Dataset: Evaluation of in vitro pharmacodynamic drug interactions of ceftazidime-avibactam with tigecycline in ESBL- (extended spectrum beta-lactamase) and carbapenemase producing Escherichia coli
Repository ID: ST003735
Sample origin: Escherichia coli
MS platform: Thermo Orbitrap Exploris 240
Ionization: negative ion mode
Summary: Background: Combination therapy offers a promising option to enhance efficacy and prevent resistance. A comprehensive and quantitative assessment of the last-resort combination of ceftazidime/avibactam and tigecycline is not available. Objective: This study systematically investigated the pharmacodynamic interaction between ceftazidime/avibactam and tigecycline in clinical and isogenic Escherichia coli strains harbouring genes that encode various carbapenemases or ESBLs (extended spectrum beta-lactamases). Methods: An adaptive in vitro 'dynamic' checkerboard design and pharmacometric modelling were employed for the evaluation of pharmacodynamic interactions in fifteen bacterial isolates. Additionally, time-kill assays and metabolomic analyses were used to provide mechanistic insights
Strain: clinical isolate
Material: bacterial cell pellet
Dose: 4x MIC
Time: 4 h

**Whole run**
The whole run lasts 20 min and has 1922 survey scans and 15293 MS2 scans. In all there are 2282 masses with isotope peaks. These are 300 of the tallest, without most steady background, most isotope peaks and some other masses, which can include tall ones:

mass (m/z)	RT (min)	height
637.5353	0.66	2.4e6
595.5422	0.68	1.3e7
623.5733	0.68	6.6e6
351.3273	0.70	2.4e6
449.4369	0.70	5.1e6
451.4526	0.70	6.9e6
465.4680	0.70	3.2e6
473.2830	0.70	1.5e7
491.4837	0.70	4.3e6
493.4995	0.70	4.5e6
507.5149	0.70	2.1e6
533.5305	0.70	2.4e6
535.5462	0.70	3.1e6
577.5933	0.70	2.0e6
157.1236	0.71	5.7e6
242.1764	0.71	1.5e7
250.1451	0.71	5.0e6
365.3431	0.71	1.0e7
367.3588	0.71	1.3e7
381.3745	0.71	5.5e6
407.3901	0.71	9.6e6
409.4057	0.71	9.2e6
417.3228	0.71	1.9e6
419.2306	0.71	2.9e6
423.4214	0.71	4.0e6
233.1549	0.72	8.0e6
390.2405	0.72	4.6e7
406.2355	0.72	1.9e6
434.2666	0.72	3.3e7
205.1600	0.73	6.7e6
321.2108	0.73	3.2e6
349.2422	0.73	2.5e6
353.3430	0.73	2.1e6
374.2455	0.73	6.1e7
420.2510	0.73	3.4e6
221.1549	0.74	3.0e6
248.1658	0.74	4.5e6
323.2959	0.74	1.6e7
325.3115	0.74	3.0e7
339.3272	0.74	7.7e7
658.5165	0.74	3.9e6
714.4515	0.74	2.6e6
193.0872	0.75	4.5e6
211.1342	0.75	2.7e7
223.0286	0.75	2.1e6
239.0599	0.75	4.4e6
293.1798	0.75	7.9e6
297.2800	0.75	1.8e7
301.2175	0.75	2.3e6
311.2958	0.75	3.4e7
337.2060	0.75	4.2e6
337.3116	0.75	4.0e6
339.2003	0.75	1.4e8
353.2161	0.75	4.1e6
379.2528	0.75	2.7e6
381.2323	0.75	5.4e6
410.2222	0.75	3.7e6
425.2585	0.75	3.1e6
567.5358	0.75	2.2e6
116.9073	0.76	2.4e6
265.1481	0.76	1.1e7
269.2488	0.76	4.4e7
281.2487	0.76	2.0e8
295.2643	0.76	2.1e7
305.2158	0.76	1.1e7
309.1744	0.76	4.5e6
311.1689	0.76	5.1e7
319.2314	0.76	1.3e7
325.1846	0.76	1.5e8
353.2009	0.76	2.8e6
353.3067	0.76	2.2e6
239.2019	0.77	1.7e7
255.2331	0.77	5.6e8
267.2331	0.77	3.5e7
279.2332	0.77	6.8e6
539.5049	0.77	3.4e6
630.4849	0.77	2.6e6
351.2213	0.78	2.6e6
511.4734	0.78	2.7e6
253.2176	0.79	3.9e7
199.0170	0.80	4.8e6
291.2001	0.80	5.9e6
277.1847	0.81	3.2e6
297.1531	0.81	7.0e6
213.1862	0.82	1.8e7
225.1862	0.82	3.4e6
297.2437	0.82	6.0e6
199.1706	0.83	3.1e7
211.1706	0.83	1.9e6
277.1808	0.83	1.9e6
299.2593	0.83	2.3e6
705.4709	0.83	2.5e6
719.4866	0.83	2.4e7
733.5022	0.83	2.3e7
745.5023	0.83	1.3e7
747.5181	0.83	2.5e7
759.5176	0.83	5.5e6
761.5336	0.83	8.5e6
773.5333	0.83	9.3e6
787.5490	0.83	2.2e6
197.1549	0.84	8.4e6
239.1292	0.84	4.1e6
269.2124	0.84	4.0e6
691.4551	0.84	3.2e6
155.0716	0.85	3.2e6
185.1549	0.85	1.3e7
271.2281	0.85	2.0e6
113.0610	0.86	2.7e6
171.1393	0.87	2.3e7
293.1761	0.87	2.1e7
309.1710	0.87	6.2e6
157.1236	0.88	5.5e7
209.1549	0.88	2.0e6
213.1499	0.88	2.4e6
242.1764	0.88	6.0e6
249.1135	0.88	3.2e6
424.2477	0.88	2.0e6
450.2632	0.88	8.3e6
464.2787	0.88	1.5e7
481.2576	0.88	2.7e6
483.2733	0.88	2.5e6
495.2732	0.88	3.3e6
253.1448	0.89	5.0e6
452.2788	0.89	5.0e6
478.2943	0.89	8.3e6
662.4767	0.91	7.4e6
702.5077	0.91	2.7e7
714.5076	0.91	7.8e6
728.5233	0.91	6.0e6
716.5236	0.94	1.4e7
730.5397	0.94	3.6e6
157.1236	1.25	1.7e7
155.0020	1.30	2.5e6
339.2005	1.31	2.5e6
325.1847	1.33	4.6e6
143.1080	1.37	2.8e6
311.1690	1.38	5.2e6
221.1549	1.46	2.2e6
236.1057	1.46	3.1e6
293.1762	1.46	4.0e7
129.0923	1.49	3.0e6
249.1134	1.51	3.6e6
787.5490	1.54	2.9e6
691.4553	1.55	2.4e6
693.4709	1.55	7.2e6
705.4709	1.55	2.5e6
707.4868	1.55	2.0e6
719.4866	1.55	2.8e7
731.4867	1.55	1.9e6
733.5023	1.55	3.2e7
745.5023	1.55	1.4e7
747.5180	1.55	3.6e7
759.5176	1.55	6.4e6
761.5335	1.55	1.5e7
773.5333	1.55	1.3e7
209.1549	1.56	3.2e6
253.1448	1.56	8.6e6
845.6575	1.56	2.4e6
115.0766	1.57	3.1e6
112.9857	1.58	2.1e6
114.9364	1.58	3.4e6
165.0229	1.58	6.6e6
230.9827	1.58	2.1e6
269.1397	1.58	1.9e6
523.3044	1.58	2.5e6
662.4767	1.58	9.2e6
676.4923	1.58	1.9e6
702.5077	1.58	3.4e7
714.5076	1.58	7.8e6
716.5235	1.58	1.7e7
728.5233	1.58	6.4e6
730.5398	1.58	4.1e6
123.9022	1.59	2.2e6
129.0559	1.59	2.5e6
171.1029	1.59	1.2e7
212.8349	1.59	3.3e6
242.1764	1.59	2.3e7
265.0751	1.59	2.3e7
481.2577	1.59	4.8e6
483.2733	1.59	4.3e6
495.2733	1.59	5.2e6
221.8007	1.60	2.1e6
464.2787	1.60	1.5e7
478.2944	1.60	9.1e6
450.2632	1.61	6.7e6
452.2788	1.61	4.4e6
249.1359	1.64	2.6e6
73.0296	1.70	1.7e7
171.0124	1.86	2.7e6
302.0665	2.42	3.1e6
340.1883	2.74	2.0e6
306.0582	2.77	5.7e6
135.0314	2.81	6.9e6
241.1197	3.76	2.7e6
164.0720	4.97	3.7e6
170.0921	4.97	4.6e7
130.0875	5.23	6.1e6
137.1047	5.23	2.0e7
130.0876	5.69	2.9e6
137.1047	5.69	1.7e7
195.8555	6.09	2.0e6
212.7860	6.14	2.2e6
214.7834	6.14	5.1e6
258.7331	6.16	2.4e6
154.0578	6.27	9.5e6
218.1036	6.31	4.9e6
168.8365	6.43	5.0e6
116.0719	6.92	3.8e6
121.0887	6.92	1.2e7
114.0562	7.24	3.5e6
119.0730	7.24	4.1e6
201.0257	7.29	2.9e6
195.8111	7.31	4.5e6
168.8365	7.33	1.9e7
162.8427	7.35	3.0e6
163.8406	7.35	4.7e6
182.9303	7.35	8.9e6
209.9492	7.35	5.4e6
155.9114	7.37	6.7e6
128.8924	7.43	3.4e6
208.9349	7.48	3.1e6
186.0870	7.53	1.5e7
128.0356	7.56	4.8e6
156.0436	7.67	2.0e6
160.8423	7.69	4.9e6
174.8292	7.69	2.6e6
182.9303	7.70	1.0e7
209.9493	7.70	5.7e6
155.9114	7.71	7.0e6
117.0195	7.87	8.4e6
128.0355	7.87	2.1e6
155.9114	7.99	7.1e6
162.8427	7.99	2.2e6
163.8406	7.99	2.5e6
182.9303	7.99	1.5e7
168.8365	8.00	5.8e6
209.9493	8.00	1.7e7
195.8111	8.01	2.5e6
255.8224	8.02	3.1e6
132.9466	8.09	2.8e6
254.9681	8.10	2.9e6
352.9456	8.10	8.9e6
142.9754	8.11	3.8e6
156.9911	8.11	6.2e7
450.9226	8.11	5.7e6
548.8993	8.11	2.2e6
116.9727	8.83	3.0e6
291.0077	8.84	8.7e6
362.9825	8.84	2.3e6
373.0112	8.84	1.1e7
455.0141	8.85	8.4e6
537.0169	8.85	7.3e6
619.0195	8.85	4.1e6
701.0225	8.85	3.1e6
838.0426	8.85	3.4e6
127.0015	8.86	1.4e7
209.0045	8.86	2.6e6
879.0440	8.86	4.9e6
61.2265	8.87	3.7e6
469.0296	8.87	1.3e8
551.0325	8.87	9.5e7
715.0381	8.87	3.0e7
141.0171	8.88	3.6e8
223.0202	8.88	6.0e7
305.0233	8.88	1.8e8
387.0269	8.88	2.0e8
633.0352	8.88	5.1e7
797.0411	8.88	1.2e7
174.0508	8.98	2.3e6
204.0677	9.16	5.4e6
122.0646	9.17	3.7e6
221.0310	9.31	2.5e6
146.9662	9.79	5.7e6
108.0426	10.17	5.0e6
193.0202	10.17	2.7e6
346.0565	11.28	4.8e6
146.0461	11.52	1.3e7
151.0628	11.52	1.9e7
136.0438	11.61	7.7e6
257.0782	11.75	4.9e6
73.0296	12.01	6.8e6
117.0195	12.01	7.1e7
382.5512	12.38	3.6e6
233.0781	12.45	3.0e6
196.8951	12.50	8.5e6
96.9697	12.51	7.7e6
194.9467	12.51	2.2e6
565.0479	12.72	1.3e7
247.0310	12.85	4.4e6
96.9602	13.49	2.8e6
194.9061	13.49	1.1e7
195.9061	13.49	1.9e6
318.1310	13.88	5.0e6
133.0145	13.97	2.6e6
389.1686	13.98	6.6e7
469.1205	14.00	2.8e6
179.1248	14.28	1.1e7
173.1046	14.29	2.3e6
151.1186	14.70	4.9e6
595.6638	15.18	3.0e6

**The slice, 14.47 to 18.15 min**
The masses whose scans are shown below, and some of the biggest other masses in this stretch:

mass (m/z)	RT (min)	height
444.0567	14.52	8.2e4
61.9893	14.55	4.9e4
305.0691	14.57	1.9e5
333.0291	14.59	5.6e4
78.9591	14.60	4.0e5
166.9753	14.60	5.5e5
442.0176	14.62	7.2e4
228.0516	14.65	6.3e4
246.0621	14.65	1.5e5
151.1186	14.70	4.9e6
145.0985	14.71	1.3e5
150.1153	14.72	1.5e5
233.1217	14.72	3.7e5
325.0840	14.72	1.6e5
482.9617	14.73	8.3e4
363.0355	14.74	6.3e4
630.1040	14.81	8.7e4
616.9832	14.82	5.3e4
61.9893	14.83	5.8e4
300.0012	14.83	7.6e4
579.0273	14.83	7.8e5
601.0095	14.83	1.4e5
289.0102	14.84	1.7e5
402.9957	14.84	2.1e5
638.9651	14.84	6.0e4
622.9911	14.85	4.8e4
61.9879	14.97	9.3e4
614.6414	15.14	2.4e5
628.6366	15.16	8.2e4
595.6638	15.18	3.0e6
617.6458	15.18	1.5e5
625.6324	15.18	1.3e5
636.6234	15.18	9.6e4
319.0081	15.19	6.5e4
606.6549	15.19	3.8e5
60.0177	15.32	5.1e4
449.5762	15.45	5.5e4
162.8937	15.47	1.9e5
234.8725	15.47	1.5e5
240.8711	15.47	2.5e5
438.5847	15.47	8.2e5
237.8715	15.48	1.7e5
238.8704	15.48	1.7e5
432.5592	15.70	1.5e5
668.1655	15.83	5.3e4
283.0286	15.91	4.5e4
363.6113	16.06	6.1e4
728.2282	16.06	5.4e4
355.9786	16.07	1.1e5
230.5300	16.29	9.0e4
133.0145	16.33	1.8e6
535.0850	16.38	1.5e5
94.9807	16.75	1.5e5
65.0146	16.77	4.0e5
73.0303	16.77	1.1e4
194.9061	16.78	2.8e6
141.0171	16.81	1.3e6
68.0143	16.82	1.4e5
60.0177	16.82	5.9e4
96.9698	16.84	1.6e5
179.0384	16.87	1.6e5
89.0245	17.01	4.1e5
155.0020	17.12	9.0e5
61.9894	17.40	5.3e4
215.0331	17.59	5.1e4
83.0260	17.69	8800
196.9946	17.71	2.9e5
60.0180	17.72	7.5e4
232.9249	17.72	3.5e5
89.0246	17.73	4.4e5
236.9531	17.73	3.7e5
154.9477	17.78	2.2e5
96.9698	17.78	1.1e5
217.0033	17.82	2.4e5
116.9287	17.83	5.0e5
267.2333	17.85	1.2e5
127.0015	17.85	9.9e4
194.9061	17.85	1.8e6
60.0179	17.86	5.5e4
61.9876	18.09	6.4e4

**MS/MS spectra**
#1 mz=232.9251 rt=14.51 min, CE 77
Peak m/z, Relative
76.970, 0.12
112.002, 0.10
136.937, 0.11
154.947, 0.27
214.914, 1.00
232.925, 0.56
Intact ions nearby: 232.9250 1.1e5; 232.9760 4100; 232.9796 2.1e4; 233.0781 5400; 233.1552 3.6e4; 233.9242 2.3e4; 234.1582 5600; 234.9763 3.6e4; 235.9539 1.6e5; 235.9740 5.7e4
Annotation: Reads as inorganic or metal-containing ion. Estimated probability 0.80.

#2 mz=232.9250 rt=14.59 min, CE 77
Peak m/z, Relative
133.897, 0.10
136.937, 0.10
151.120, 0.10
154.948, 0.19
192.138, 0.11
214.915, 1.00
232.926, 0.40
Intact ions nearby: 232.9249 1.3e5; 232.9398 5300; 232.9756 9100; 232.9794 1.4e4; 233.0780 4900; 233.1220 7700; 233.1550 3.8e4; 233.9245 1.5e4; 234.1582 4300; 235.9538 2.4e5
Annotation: Reads as inorganic or metal-containing ion. Estimated probability 0.80.

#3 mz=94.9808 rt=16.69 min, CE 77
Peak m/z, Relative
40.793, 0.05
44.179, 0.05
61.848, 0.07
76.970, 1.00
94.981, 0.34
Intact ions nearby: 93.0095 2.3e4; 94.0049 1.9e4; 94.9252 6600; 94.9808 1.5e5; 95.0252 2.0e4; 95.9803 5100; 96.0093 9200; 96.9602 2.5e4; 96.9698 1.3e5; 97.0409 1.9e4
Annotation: Likely formula CH4O3S ([M-H]-, ion CH3O3S-). A better scan would help confirm this. Estimated probability 0.78.
Ranked candidates for CH4O3S [M-H]-:
- Methanesulfonic acid, CS(=O)(=O)O, p=29%
- C=S(=O)(O)O, p=5%
- hydroxymethanesulfinic acid, O=S(O)CO, p=3%
- none of these, p=63%
Fragment ions:
- 76.970 CHO2S- loss of H2O
- 94.981 CH3O3S- (precursor)

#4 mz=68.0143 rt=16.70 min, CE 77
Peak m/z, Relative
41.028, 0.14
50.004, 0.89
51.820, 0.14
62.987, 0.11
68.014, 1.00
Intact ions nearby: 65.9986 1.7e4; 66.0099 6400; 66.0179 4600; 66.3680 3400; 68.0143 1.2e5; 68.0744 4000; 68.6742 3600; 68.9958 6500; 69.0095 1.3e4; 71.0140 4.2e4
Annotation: Likely formula C3H3NO ([M-H]-, ion C3H2NO-). Estimated probability 0.91.
Ranked candidates for C3H3NO [M-H]-:
- 2-aminocycloprop-2-en-1-one, Nc1cc1=O, p=26%
- Propiolamide, C#CC(N)=O, p=7%
- 2-hydroxyprop-2-enenitrile, C=C(O)C#N, p=4%
- none of these, p=63%
Fragment ions:
- 50.004 C3N- loss of H2O
- 68.014 C3H2NO- (precursor)

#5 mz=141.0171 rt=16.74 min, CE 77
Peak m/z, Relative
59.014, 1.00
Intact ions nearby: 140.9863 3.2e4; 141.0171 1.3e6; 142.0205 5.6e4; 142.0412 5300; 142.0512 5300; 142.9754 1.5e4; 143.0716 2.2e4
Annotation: Best ion formula, uncertain: C4H6NaO4-. This ion alone may not settle the call. Estimated probability 0.89.
Fragment ions:
- 59.014 C2H3O2- loss of C2H3NaO2

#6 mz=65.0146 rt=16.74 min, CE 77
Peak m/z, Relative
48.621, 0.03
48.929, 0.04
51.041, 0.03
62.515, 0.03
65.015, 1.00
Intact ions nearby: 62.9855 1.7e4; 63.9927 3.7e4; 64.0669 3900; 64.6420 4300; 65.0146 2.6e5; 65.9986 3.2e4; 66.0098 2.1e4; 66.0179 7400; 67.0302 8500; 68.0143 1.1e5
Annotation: Composition C3HN2-; not identified further. A better scan would help confirm this.

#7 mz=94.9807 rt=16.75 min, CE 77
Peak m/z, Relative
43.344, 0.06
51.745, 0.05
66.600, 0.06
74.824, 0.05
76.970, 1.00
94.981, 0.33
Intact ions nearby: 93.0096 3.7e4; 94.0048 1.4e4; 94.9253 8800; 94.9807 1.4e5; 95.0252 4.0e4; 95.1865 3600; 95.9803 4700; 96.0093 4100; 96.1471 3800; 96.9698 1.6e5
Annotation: Composition CH3O3S-; not identified further. A better scan would help confirm this. Estimated probability 0.98.
Ranked candidates for CH4O3S [M-H]-:
- Methanesulfonic acid, CS(=O)(=O)O, p=22%
- C=S(=O)(O)O, p=5%
- hydroxymethanesulfinic acid, O=S(O)CO, p=3%
- none of these, p=70%
Fragment ions:
- 76.970 CHO2S- loss of H2O
- 94.981 CH3O3S- (precursor)

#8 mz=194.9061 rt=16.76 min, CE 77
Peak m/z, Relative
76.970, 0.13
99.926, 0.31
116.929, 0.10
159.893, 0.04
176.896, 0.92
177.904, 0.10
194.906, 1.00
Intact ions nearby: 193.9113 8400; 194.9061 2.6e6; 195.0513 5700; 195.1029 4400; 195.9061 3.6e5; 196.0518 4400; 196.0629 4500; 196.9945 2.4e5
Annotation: Reads as inorganic or metal-containing ion. Estimated probability 0.80.

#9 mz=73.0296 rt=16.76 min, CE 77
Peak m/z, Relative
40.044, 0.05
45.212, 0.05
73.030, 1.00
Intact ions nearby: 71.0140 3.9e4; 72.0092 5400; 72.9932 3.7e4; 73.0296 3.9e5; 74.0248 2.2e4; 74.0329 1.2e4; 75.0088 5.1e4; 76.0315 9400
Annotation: Best ion formula, uncertain: C3H5O2-. A better scan would help confirm this.

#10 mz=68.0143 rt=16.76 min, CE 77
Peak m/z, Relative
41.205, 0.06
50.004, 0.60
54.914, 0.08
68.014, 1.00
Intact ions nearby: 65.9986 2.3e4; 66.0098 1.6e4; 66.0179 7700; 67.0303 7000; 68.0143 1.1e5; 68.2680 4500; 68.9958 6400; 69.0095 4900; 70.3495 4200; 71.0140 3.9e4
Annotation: Likely formula C3H3NO ([M-H]-, ion C3H2NO-). A better scan would help confirm this. Estimated probability 0.86.
Fragment ions:
- 50.004 C3N- loss of H2O
- 68.014 C3H2NO- (precursor)

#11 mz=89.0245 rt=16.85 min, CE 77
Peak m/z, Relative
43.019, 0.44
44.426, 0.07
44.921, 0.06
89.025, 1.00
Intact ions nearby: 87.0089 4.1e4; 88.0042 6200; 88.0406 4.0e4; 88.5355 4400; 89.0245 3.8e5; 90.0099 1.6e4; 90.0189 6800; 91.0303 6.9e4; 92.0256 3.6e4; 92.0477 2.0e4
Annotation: Composition C3H5O3-; not identified further. A better scan would help confirm this. Estimated probability 0.98.
Fragment ions:
- 43.019 C2H3O- loss of CH2O2
- 89.025 C3H5O3- (precursor)

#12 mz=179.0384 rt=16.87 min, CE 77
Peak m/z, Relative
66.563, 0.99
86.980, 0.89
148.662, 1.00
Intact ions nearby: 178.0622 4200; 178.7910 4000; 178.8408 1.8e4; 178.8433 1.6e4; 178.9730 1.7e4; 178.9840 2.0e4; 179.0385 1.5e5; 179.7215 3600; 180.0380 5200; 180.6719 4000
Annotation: Best ion formula, uncertain: C6H11O4S-. A better scan would help confirm this. Some main peaks are unassigned, so the spectrum may be mixed.

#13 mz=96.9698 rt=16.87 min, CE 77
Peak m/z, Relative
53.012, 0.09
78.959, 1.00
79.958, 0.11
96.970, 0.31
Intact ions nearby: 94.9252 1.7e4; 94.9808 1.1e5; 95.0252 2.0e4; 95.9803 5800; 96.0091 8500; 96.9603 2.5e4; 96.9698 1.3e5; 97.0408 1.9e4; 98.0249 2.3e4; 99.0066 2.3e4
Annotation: Best ion formula, uncertain: CH2ClO3-. A better scan would help confirm this. Estimated probability 0.87.
Ranked candidates for CH3ClO3 [M-H]-:
- chloromethanetriol, OC(O)(O)Cl, p=21%
- none of these, p=79%
Fragment ions:
- 78.959 CClO2- loss of H2O
- 96.970 CH2ClO3- (precursor)

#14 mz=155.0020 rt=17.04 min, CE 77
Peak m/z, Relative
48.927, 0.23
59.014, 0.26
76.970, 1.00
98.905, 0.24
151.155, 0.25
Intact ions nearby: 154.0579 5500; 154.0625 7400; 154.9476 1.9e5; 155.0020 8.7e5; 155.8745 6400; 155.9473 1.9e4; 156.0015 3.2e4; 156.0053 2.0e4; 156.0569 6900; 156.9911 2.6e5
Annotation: Composition C3H7O5S-; not identified further. Estimated probability 0.90.
Fragment ions:
- 59.014 C2H3O2- loss of CH4O3S
- 76.970 CHO2S- loss of C2H6O3

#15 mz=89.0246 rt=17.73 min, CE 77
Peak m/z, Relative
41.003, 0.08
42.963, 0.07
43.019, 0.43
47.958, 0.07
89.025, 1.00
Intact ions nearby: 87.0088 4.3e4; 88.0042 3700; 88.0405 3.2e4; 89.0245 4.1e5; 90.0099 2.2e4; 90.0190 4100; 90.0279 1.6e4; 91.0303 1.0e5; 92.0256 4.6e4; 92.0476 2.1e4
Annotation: Composition C3H5O3-; not identified further. Estimated probability 1.00.
Fragment ions:
- 41.003 C2HO- loss of CH4O2
- 43.019 C2H3O- loss of CH2O2
- 89.025 C3H5O3- (precursor)

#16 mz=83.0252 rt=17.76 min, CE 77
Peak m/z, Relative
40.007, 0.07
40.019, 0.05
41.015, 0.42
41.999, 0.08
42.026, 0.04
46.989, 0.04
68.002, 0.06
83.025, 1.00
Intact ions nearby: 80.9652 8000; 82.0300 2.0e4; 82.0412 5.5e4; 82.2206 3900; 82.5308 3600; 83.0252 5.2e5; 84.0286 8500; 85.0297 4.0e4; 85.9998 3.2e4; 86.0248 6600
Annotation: Likely formula C3H4N2O ([M-H]-, ion C3H3N2O-). Estimated probability 0.97.
Ranked candidates for C3H4N2O [M-H]-:
- N-cyanoacetamide, CC(=O)NC#N, p=31%
- none of these, p=69%
Fragment ions:
- 40.019 C2H2N- loss of HNCO
- 41.999 CNO- loss of C2H3N
- 68.002 C2N2O-•
- 83.025 C3H3N2O- (precursor)

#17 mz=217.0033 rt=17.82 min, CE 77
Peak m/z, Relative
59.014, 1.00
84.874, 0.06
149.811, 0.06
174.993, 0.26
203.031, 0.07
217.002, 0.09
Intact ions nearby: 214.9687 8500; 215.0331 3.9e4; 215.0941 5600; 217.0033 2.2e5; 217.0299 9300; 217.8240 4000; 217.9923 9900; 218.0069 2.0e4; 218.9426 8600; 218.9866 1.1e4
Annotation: Precursor loses C2H2O to 174.993. Tentative formulas, best first: C4H11O6P2- 0.30. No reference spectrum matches.

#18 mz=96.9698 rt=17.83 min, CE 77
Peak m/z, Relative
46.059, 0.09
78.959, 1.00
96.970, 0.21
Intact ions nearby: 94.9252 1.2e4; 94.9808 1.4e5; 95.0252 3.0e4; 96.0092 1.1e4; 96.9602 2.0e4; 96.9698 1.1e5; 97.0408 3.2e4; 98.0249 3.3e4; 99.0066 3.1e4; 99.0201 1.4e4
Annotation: Best ion formula, uncertain: CH2ClO3-. A better scan would help confirm this. Estimated probability 0.85.
Ranked candidates for CH3ClO3 [M-H]-:
- chloromethanetriol, OC(O)(O)Cl, p=18%
- none of these, p=82%
Fragment ions:
- 78.959 CClO2- loss of H2O
- 96.970 CH2ClO3- (precursor)

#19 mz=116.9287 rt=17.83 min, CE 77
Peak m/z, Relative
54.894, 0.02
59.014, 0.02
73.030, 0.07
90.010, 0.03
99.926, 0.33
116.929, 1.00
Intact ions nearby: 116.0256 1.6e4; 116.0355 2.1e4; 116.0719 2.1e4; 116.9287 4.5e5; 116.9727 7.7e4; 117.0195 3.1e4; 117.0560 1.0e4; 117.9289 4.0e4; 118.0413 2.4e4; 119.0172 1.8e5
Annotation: Formula: undetermined. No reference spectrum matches.

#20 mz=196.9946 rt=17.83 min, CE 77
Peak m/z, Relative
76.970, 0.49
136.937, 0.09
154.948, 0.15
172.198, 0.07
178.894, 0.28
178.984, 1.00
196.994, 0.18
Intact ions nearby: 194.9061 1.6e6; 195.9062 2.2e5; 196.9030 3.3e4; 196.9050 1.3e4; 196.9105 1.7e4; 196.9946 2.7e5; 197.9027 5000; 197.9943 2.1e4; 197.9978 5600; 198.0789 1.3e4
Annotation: Reads as inorganic or metal-containing ion. Estimated probability 0.80.

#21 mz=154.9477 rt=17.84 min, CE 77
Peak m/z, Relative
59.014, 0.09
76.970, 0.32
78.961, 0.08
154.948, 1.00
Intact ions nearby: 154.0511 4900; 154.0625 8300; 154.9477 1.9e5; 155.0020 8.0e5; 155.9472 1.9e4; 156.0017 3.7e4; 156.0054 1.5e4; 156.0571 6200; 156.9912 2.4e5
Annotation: Composition C2H3O4S2-; not identified further. A better scan would help confirm this. Estimated probability 0.91. The spectrum may be mixed.
Fragment ions:
- 59.014 C2H3O2- loss of O2S2
- 76.970 CHO2S- loss of CH2O2S
- 154.948 C2H3O4S2- (precursor)

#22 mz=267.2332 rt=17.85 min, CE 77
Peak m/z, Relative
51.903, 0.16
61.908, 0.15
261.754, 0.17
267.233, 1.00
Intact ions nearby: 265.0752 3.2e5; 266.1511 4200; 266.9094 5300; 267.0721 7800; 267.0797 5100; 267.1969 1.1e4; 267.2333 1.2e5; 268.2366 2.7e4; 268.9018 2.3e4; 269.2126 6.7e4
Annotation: Best ion formula, uncertain: C17H31O2-.

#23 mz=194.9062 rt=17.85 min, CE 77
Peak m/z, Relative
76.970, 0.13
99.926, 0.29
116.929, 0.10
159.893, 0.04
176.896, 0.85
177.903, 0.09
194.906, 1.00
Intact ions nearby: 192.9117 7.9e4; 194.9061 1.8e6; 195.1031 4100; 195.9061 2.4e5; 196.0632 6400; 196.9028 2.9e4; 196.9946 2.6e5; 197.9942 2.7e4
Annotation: Reads as inorganic or metal-containing ion. Estimated probability 0.80.

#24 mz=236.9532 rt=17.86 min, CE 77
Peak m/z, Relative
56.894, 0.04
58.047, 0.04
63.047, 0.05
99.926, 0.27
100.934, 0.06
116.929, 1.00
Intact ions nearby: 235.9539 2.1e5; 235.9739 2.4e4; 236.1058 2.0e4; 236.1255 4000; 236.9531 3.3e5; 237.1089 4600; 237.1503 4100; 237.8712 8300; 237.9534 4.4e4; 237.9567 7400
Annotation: Reads as inorganic or metal-containing ion. A better scan would help confirm this. Estimated probability 0.78.

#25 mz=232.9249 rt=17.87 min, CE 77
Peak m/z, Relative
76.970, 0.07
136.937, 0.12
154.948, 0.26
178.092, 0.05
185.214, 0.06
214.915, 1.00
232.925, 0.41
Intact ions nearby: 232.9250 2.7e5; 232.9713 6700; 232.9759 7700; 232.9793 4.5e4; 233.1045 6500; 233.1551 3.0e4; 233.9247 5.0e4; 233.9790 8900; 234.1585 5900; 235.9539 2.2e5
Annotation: Reads as inorganic or metal-containing ion. Estimated probability 0.80.

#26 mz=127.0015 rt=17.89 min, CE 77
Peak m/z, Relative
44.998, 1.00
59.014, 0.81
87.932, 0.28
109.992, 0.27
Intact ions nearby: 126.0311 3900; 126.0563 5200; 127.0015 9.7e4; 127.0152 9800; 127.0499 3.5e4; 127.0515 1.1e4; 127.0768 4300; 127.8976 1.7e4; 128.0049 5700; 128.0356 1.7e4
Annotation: Reads as salt cluster ion (C3H4O4Na-). A better scan would help confirm this. Estimated probability 0.94.

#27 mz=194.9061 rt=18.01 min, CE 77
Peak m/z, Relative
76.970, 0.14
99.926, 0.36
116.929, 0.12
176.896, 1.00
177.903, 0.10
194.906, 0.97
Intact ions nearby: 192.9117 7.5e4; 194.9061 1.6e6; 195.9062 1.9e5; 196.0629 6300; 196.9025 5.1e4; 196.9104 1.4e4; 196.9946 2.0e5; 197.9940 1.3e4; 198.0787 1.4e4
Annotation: Reads as inorganic or metal-containing ion. Estimated probability 0.80.

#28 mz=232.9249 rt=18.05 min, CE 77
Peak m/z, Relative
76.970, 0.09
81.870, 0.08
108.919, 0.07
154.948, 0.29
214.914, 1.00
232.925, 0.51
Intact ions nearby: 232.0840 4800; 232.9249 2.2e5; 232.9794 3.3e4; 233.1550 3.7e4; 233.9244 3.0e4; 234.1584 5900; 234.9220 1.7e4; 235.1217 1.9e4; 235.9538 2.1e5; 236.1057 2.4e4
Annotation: Reads as inorganic or metal-containing ion. Estimated probability 0.80.

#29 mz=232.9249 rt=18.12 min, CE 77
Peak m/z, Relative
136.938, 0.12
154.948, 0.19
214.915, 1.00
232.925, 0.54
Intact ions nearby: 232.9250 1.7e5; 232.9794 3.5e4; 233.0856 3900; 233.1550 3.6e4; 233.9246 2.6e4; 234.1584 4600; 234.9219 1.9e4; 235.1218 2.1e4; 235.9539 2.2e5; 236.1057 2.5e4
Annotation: Reads as inorganic or metal-containing ion. Estimated probability 0.80.

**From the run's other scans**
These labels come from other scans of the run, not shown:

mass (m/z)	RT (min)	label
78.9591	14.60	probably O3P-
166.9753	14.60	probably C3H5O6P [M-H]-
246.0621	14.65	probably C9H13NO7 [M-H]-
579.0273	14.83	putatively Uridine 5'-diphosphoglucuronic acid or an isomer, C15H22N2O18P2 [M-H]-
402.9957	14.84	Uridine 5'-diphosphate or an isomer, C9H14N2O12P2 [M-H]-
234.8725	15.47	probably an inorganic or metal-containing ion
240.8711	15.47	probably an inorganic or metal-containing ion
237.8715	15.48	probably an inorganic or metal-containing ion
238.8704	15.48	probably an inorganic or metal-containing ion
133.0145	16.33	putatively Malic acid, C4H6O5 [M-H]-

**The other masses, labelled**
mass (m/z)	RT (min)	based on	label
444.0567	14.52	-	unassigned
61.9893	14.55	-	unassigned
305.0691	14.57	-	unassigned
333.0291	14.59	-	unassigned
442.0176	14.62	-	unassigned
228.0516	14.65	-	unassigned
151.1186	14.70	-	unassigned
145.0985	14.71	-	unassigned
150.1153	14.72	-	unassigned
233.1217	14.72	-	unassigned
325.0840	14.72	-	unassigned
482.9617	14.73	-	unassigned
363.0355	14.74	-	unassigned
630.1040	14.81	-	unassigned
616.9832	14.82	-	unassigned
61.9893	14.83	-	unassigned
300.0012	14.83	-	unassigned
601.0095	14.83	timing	probably [M+Na-2H]- of the molecule that gives 579.0273 (putatively Uridine 5'-diphosphoglucuronic acid or an isomer)
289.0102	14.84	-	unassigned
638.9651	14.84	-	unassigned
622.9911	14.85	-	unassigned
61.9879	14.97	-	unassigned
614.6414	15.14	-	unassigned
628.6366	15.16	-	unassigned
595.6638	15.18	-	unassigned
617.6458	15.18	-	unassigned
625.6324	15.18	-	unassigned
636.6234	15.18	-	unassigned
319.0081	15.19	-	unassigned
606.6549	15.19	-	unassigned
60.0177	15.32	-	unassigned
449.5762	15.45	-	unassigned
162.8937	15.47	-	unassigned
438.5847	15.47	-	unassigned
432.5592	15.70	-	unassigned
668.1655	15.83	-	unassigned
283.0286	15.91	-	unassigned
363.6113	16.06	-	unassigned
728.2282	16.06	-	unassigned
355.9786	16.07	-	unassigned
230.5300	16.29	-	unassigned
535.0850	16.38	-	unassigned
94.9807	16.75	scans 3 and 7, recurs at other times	probably CH4O3S [M-H]- (perhaps background, or a peak's tail)
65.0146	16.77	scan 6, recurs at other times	probably C3HN2- (perhaps background, or a peak's tail)
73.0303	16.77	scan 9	tentatively C3H5O2-
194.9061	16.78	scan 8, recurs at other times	probably an inorganic or metal-containing ion (perhaps background, or a peak's tail)
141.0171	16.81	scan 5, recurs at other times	tentatively C4H6NaO4- (perhaps background, or a peak's tail)
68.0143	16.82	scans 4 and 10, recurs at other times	probably C3H3NO [M-H]- (perhaps background, or a peak's tail)
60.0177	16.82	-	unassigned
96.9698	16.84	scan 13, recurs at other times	tentatively CH2ClO3- (perhaps background, or a peak's tail)
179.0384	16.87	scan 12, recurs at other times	tentatively C6H11O4S- (the spectrum may be mixed) (perhaps background, or a peak's tail)
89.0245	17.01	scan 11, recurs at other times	probably C3H5O3- (perhaps background, or a peak's tail)
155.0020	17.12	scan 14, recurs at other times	C3H7O5S- (perhaps background, or a peak's tail)
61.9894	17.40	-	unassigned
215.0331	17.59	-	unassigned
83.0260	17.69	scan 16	probably C3H4N2O [M-H]-
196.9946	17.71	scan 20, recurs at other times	probably an inorganic or metal-containing ion (perhaps background, or a peak's tail)
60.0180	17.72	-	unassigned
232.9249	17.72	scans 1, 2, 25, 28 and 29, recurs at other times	probably an inorganic or metal-containing ion (perhaps background, or a peak's tail)
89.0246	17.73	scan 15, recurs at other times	C3H5O3- (perhaps background, or a peak's tail)
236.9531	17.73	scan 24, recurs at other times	probably an inorganic or metal-containing ion (perhaps background, or a peak's tail)
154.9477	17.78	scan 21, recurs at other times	probably C2H3O4S2- (the spectrum may be mixed) (perhaps background, or a peak's tail)
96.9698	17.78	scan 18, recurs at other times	tentatively CH2ClO3- (perhaps background, or a peak's tail)
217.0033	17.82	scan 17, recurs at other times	unassigned (perhaps background, or a peak's tail)
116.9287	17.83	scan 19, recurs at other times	unassigned (perhaps background, or a peak's tail)
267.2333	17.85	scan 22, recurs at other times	tentatively C17H31O2- (perhaps background, or a peak's tail)
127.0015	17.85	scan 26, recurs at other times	probably a salt cluster ion (perhaps background, or a peak's tail)
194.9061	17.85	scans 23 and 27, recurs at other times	probably an inorganic or metal-containing ion (perhaps background, or a peak's tail)
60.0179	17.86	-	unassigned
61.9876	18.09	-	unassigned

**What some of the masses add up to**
- At 14.83 min, 2 masses probably come from one molecule, putatively Uridine 5'-diphosphoglucuronic acid or an isomer (C15H22N2O18P2): 579.0273 [M-H]- and 601.0095 [M+Na-2H]-.